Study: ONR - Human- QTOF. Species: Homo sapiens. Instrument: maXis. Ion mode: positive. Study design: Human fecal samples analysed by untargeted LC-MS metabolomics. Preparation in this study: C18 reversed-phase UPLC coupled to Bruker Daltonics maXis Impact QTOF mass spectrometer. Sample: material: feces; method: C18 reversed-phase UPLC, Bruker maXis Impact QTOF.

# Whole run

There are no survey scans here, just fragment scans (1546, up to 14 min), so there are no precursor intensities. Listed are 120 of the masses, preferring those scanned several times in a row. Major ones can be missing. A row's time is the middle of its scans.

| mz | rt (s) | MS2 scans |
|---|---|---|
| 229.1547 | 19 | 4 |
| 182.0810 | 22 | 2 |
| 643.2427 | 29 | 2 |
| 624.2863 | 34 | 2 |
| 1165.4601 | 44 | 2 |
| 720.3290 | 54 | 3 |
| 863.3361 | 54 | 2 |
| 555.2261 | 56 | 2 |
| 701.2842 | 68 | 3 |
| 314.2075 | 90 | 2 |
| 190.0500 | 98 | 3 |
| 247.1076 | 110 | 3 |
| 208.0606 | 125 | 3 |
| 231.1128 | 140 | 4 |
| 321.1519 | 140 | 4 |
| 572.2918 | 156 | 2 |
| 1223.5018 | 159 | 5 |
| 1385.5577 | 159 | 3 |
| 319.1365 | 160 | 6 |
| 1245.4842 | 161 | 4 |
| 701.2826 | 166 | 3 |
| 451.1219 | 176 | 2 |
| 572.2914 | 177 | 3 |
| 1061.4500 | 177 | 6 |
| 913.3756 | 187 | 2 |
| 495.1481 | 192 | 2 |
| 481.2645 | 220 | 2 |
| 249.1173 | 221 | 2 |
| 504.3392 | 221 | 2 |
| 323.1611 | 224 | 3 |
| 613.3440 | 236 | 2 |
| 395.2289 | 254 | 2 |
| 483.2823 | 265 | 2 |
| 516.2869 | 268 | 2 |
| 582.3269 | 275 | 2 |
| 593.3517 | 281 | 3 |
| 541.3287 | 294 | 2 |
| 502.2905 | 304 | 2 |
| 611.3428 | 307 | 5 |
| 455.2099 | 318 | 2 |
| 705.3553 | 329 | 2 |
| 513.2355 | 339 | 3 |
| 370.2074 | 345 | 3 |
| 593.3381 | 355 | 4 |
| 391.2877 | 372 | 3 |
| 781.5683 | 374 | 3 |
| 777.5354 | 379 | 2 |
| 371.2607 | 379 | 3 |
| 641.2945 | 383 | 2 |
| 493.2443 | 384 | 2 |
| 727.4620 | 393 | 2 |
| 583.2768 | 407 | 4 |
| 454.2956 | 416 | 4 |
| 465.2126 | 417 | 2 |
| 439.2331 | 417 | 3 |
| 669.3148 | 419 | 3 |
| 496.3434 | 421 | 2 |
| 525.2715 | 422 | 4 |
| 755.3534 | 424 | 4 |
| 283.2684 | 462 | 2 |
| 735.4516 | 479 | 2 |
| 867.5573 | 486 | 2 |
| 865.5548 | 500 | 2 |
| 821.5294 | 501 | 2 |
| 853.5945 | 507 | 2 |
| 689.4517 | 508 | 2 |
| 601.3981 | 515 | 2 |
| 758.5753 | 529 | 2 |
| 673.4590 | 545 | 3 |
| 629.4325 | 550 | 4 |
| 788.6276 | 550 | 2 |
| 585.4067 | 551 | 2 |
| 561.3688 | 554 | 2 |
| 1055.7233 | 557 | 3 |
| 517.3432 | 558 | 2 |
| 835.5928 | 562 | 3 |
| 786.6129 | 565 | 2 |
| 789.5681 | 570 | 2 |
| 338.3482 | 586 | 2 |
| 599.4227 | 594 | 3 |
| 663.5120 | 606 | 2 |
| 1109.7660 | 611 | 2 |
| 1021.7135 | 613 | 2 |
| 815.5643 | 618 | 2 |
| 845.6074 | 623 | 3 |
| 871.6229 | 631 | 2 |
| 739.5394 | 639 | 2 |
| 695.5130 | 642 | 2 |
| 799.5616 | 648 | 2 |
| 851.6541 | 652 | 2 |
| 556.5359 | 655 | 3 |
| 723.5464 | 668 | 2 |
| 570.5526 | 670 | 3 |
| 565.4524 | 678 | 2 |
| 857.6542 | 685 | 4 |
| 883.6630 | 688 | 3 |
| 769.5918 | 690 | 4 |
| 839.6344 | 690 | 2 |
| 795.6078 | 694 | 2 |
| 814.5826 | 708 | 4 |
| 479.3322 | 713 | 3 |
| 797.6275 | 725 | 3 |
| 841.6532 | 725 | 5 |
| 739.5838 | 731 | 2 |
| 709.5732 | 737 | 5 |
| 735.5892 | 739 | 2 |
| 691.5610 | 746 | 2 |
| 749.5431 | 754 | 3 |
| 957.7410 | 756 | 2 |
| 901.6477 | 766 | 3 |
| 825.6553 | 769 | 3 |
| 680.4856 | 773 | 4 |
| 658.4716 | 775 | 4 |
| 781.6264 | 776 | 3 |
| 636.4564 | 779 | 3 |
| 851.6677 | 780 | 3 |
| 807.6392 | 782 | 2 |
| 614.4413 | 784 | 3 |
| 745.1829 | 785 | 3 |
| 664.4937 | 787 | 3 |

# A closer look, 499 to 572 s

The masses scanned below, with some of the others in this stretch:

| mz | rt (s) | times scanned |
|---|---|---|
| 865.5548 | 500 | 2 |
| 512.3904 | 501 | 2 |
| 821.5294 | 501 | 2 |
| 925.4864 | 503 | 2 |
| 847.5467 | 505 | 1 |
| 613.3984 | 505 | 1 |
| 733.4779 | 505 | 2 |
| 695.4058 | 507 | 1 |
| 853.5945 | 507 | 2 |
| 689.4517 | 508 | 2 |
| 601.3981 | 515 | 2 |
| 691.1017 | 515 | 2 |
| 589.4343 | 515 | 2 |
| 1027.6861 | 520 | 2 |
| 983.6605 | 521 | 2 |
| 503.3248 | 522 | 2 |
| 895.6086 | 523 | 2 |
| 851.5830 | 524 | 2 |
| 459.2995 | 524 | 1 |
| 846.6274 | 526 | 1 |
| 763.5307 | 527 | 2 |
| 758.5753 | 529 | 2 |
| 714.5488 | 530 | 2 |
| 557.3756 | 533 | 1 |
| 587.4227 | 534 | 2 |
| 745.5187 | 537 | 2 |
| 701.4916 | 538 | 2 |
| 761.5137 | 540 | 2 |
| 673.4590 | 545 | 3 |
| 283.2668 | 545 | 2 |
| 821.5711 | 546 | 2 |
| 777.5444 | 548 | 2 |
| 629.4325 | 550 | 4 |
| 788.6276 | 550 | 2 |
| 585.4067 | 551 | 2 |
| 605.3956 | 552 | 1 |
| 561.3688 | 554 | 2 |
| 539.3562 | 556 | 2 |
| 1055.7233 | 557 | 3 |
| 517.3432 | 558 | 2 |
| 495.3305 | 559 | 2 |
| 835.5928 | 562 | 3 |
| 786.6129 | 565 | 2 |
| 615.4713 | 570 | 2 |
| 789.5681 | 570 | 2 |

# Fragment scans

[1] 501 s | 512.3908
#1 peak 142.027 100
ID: Ion C29H55NO4P+, likely [M+H]+ of C29H54NO4P; structure open. Class: Steroids and steroid derivatives. This scan alone may not settle the call.
Peak formulas, by exact mass:
  m/z 142.027 C2H9NO4P+
Chance of each structure for C29H54NO4P [M+H]+:
  CC(C)CCCC(C)C1CCC2C3CCC4CC(OP(=O)(O)OCCN)CCC4(C)C3CCC12C (in silico), p=0.12
  none of these, p=0.88

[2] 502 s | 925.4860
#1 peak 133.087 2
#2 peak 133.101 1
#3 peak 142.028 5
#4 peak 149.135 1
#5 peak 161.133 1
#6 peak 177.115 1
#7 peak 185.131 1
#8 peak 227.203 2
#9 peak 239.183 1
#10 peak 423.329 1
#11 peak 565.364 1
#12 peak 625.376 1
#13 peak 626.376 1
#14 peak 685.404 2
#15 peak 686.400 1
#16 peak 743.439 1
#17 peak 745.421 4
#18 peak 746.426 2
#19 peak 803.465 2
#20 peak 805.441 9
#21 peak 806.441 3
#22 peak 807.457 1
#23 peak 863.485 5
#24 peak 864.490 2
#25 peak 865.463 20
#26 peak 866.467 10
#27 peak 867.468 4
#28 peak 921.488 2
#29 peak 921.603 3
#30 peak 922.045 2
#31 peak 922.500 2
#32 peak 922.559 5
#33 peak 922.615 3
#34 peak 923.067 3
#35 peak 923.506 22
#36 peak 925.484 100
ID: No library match. No confident formula. Mass differences fit C2H4O2 to 865.463, C6H12O6 to 745.421.

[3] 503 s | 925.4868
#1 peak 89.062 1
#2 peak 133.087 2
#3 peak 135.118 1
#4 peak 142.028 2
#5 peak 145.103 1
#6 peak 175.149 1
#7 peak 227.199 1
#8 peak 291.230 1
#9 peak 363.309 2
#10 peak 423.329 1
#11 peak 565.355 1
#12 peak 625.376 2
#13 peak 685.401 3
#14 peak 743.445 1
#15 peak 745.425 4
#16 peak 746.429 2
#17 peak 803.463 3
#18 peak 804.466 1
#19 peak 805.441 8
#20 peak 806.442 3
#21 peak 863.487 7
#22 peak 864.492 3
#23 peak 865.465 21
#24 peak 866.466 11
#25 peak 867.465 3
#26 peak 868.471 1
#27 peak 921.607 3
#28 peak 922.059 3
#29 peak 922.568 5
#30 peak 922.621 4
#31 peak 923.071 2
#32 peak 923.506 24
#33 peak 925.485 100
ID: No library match. No confident formula. Mass differences fit C2H4O2 to 865.465, C6H12O6 to 745.425.

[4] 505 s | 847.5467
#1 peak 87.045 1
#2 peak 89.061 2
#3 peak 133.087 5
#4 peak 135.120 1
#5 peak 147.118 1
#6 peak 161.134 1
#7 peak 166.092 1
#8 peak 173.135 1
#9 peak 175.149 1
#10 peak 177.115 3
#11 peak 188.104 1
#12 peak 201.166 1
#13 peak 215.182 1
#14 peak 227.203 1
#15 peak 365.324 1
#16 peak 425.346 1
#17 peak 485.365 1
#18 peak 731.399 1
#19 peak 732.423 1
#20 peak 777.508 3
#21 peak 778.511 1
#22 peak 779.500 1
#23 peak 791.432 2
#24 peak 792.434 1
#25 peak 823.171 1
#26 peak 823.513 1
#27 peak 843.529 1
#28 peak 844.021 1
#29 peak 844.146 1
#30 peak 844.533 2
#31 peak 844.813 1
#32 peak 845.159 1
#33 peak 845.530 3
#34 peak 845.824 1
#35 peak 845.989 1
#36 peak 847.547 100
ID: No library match. No confident formula. Small ions: 161.134 C12H17+, 147.118 C11H15+, 89.061 C4H9O2+, 87.045 C4H7O2+. Possible markers: 89.061 (polyethylene glycol unit).

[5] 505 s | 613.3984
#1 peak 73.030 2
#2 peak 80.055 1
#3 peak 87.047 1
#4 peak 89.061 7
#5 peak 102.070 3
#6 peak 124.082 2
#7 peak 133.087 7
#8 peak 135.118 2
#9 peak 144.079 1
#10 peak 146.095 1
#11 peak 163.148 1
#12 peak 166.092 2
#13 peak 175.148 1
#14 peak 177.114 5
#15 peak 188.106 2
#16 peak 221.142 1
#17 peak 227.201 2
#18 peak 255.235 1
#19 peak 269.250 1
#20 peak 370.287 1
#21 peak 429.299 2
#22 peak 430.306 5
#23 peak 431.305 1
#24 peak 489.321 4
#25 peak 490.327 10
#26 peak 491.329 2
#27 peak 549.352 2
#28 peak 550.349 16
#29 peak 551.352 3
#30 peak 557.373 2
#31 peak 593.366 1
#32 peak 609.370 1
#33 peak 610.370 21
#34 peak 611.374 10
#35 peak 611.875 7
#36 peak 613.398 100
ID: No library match. No confident formula. Small ions: 135.118 C10H15+, 89.061 C4H9O2+, 73.030 C3H5O2+. Possible markers: 89.061 (polyethylene glycol unit).

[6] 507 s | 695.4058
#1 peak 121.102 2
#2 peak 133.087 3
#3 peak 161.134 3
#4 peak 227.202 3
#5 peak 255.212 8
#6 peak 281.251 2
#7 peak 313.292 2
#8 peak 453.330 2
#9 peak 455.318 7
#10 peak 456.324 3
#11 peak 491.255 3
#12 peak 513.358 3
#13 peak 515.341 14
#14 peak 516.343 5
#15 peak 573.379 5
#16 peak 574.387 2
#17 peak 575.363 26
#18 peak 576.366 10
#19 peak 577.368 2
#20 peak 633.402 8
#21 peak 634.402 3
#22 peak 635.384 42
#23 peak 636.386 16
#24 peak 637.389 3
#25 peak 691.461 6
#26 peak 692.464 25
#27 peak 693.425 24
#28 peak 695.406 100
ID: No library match. No confident formula. Mass differences fit C2H4O2 to 635.384, C6H12O6 to 515.341. Small ions: 161.134 C12H17+, 121.102 C9H13+.

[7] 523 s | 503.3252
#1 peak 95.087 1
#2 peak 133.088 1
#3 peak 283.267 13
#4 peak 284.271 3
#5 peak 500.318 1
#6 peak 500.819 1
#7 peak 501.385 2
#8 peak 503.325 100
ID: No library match. Formula candidates: C26H47O9+, score 0.16. Small ions: 95.087 C7H11+.

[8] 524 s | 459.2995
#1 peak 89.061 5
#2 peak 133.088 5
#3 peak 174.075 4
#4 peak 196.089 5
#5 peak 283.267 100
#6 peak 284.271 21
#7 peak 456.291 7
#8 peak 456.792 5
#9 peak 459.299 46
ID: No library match. Formula candidates: C23H44N2O5P+, score 0.13. Mass differences fit C6H8O6 to 283.267. Small ions: 89.061 C4H9O2+.

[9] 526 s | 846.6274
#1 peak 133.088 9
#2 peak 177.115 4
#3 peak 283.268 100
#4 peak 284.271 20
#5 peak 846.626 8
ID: Best ion formula, uncertain: C46H89NO10P+.
Peak formulas, by exact mass:
  m/z 283.268 C18H35O2+
  m/z 846.626 precursor

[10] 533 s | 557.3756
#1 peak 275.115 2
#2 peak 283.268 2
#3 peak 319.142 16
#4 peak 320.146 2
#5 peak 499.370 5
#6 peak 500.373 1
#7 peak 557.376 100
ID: Likely CCCCCCCCCCCCCCCC(=O)OCCOCCOCCOCCOCCOCC(=O)O or a close isomer (C28H54O9, [M+Na]+). Class: Carboxylic acids and derivatives.
Peak formulas, by exact mass:
  m/z 319.142 C14H23O8+
  m/z 499.370 C28H51O7+
  m/z 557.376 precursor

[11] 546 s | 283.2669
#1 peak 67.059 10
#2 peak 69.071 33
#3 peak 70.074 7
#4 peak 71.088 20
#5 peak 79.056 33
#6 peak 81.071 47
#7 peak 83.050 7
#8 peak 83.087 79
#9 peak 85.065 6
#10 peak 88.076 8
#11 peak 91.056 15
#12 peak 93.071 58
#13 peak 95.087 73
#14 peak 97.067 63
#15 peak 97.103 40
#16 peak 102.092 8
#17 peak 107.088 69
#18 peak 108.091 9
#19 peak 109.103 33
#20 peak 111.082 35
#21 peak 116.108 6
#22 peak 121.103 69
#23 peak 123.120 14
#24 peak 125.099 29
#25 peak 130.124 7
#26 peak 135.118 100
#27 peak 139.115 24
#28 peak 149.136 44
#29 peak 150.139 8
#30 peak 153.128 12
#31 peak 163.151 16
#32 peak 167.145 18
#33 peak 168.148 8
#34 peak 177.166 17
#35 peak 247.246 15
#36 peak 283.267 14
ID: Ion C18H35O2+, likely [M+H]+ of C18H34O2; structure open. This scan alone may not settle the call.
Peak formulas, by exact mass:
  m/z 69.071 C5H9+
  m/z 79.056 C6H7+
  m/z 81.071 C6H9+
  m/z 83.050 C5H7O+
  m/z 83.087 C6H11+
  m/z 85.065 C5H9O+
  m/z 91.056 C7H7+
  m/z 93.071 C7H9+
  m/z 95.087 C7H11+
  m/z 97.067 C6H9O+
  m/z 97.103 C7H13+
  m/z 107.088 C8H11+
  m/z 109.103 C8H13+
  m/z 111.082 C7H11O+
  m/z 121.103 C9H13+
  m/z 135.118 C10H15+
  m/z 153.128 C10H17O+
  m/z 167.145 C11H19O+
  m/z 247.246 C18H31+ (2 H2O lost)
  m/z 283.267 precursor

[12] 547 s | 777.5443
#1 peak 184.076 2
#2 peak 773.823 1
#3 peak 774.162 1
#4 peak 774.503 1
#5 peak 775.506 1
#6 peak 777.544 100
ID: Best ion formula, uncertain: C40H78N2O10P+.

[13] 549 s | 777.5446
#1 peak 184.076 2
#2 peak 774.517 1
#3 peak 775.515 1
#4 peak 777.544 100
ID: Tentatively the lipid PS 34:2 (C40H74NO10P, [M+NH4]+).

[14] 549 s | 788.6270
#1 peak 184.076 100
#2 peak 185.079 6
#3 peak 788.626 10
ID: Ion C44H87NO8P+, likely [M+H]+ of C44H86NO8P; structure open. Class: Glycerophospholipids.

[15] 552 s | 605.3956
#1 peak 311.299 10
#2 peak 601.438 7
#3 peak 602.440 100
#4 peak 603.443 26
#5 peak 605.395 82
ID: Best ion formula, uncertain: C40H54NaO3+. This ion alone may not settle the call. Some main peaks are unassigned, so the spectrum may be mixed.

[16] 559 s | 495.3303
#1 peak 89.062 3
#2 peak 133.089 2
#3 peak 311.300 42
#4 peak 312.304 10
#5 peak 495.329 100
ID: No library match. Formula candidates: C23H47N2O9+, score 0.14.

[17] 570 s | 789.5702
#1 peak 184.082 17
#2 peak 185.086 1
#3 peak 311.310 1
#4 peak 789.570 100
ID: Best ion formula, uncertain: C48H78NaO7+. This scan alone may not settle the call.

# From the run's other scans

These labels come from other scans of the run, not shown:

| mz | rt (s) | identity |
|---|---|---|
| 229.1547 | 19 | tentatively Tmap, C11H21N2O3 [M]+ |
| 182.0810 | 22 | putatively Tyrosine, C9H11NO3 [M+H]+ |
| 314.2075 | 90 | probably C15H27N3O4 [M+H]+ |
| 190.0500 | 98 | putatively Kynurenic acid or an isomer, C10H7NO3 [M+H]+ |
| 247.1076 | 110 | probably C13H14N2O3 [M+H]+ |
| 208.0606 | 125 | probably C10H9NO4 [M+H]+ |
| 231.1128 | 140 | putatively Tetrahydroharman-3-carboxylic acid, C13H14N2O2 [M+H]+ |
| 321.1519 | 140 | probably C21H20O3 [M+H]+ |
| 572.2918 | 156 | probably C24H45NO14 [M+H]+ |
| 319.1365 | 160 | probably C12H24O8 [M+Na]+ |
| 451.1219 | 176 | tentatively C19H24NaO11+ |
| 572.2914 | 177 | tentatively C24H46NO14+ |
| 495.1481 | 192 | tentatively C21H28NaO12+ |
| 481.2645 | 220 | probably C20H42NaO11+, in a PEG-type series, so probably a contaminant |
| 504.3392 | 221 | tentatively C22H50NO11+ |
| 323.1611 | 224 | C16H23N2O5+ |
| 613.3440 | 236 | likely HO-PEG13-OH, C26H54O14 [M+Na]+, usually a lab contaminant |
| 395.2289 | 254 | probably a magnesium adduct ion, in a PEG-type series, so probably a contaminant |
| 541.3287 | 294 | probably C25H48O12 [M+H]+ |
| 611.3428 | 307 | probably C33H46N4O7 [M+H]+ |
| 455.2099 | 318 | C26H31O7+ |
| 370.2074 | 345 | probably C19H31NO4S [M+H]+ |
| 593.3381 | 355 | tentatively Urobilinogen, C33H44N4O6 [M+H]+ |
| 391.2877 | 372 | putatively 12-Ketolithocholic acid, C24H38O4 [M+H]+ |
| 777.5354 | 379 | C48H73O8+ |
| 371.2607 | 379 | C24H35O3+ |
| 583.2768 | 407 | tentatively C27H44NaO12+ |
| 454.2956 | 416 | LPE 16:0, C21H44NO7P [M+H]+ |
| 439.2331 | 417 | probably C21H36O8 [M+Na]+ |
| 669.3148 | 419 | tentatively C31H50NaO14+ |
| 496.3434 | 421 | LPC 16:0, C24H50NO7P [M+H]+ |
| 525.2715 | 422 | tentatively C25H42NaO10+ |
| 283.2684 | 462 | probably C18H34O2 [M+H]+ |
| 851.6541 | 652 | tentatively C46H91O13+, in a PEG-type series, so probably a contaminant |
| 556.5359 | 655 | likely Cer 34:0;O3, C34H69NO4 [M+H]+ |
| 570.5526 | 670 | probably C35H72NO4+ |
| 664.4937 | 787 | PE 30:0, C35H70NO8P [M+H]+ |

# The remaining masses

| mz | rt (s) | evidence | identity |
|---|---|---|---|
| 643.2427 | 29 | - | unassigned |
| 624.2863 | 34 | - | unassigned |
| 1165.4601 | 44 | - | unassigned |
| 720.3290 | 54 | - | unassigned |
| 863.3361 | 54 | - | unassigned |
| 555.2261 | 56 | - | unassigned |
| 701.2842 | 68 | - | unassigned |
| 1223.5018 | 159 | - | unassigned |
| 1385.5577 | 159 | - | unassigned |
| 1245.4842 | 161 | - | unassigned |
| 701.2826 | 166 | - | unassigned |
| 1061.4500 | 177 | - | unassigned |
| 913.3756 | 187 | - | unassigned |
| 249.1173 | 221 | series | probably an ethoxylated polymer, one of a series with steps of C2H4O |
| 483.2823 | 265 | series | probably an ethoxylated polymer, one of a series with steps of C2H4O |
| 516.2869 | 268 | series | probably an ethoxylated polymer, one of a series with steps of C2H4O |
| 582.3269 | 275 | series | probably an ethoxylated polymer, one of a series with steps of C2H4O |
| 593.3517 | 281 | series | probably an ethoxylated polymer, one of a series with steps of C2H4O |
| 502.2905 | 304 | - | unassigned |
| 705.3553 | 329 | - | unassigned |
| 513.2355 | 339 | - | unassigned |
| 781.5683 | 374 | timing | probably [2M+H]+ of the molecule that gives 391.2877 (putatively 12-Ketolithocholic acid) |
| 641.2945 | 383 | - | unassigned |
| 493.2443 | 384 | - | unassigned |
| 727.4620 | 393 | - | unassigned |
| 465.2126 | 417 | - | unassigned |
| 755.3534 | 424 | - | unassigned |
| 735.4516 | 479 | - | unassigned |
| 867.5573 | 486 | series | probably an ethoxylated polymer, one of a series with steps of C2H4O |
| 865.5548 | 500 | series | probably an ethoxylated polymer, one of a series with steps of C2H4O |
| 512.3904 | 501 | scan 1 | probably C29H54NO4P [M+H]+ |
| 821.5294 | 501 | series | probably an ethoxylated polymer, one of a series with steps of C2H4O |
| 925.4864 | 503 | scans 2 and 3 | unassigned |
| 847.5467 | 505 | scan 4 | unassigned |
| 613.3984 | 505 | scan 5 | unassigned |
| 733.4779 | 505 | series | probably an ethoxylated polymer, one of a series with steps of C2H4O |
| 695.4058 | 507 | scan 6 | unassigned |
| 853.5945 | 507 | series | probably an ethoxylated polymer, one of a series with steps of C2H4O |
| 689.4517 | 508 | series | probably an ethoxylated polymer, one of a series with steps of C2H4O |
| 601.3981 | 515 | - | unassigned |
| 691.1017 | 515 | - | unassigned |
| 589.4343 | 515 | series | probably an ethoxylated polymer, one of a series with steps of C2H4O |
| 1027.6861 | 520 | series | probably an ethoxylated polymer, one of a series with steps of C2H4O |
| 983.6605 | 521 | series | probably an ethoxylated polymer, one of a series with steps of C2H4O |
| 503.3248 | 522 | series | probably an ethoxylated polymer, one of a series with steps of C2H4O |
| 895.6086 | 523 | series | probably an ethoxylated polymer, one of a series with steps of C2H4O |
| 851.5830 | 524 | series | probably an ethoxylated polymer, one of a series with steps of C2H4O |
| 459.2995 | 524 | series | probably an ethoxylated polymer, one of a series with steps of C2H4O |
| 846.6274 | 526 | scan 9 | tentatively C46H89NO10P+ |
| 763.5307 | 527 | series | probably an ethoxylated polymer, one of a series with steps of C2H4O |
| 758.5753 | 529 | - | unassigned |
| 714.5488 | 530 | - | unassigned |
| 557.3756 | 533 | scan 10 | likely CCCCCCCCCCCCCCCC(=O)OCCOCCOCCOCCOCCOCC(=O)O or an isomer, C28H54O9 [M+Na]+, usually a lab contaminant |
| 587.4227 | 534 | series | probably an ethoxylated polymer, one of a series with steps of C2H4O |
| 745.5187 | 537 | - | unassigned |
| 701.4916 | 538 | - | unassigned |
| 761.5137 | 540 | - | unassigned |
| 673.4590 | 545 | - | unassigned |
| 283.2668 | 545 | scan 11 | probably C18H34O2 [M+H]+ |
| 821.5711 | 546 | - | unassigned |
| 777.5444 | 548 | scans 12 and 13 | tentatively PS 34:2, C40H74NO10P [M+NH4]+ |
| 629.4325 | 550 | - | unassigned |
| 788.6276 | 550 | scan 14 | probably C44H86NO8P [M+H]+ |
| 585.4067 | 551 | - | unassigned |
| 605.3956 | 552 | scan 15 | tentatively C40H54NaO3+ (the spectrum may be mixed), in a PEG-type series, so probably a contaminant |
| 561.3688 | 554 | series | probably an ethoxylated polymer, one of a series with steps of C2H4O |
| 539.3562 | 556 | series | probably an ethoxylated polymer, one of a series with steps of C2H4O |
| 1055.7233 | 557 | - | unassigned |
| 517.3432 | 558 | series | probably an ethoxylated polymer, one of a series with steps of C2H4O |
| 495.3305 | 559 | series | probably an ethoxylated polymer, one of a series with steps of C2H4O |
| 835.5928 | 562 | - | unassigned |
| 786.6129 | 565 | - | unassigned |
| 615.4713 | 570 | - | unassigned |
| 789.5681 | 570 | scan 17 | tentatively C48H78NaO7+ |
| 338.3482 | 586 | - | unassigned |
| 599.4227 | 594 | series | probably an ethoxylated polymer, one of a series with steps of C2H4O |
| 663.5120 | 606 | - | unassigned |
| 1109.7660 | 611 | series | probably an ethoxylated polymer, one of a series with steps of C2H4O |
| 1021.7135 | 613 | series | probably an ethoxylated polymer, one of a series with steps of C2H4O |
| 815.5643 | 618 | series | probably an ethoxylated polymer, one of a series with steps of C2H4O |
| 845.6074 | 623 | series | probably an ethoxylated polymer, one of a series with steps of C2H4O |
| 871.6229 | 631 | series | probably an ethoxylated polymer, one of a series with steps of C2H4O |
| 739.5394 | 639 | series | probably an ethoxylated polymer, one of a series with steps of C2H4O |
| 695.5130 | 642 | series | probably an ethoxylated polymer, one of a series with steps of C2H4O |
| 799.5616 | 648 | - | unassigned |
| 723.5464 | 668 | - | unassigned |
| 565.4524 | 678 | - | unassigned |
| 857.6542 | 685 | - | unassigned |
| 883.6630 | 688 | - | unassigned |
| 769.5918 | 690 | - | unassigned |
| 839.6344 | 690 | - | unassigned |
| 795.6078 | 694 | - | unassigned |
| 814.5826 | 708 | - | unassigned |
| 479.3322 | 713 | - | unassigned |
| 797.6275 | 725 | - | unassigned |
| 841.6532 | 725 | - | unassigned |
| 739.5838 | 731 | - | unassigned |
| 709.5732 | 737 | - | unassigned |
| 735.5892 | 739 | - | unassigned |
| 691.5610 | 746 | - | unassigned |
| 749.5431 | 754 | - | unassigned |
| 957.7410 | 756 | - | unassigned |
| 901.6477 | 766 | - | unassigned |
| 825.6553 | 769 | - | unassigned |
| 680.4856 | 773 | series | probably an ethoxylated polymer, one of a series with steps of C2H4O |
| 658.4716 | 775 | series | probably an ethoxylated polymer, one of a series with steps of C2H4O |
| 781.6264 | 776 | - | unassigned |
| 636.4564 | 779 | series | probably an ethoxylated polymer, one of a series with steps of C2H4O |
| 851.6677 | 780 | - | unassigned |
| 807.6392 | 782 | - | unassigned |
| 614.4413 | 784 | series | probably an ethoxylated polymer, one of a series with steps of C2H4O |
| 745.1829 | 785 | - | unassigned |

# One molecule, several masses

- At 372 s, 2 masses probably come from one molecule, putatively 12-Ketolithocholic acid (C24H38O4): 391.2877 [M+H]+ and 781.5683 [2M+H]+.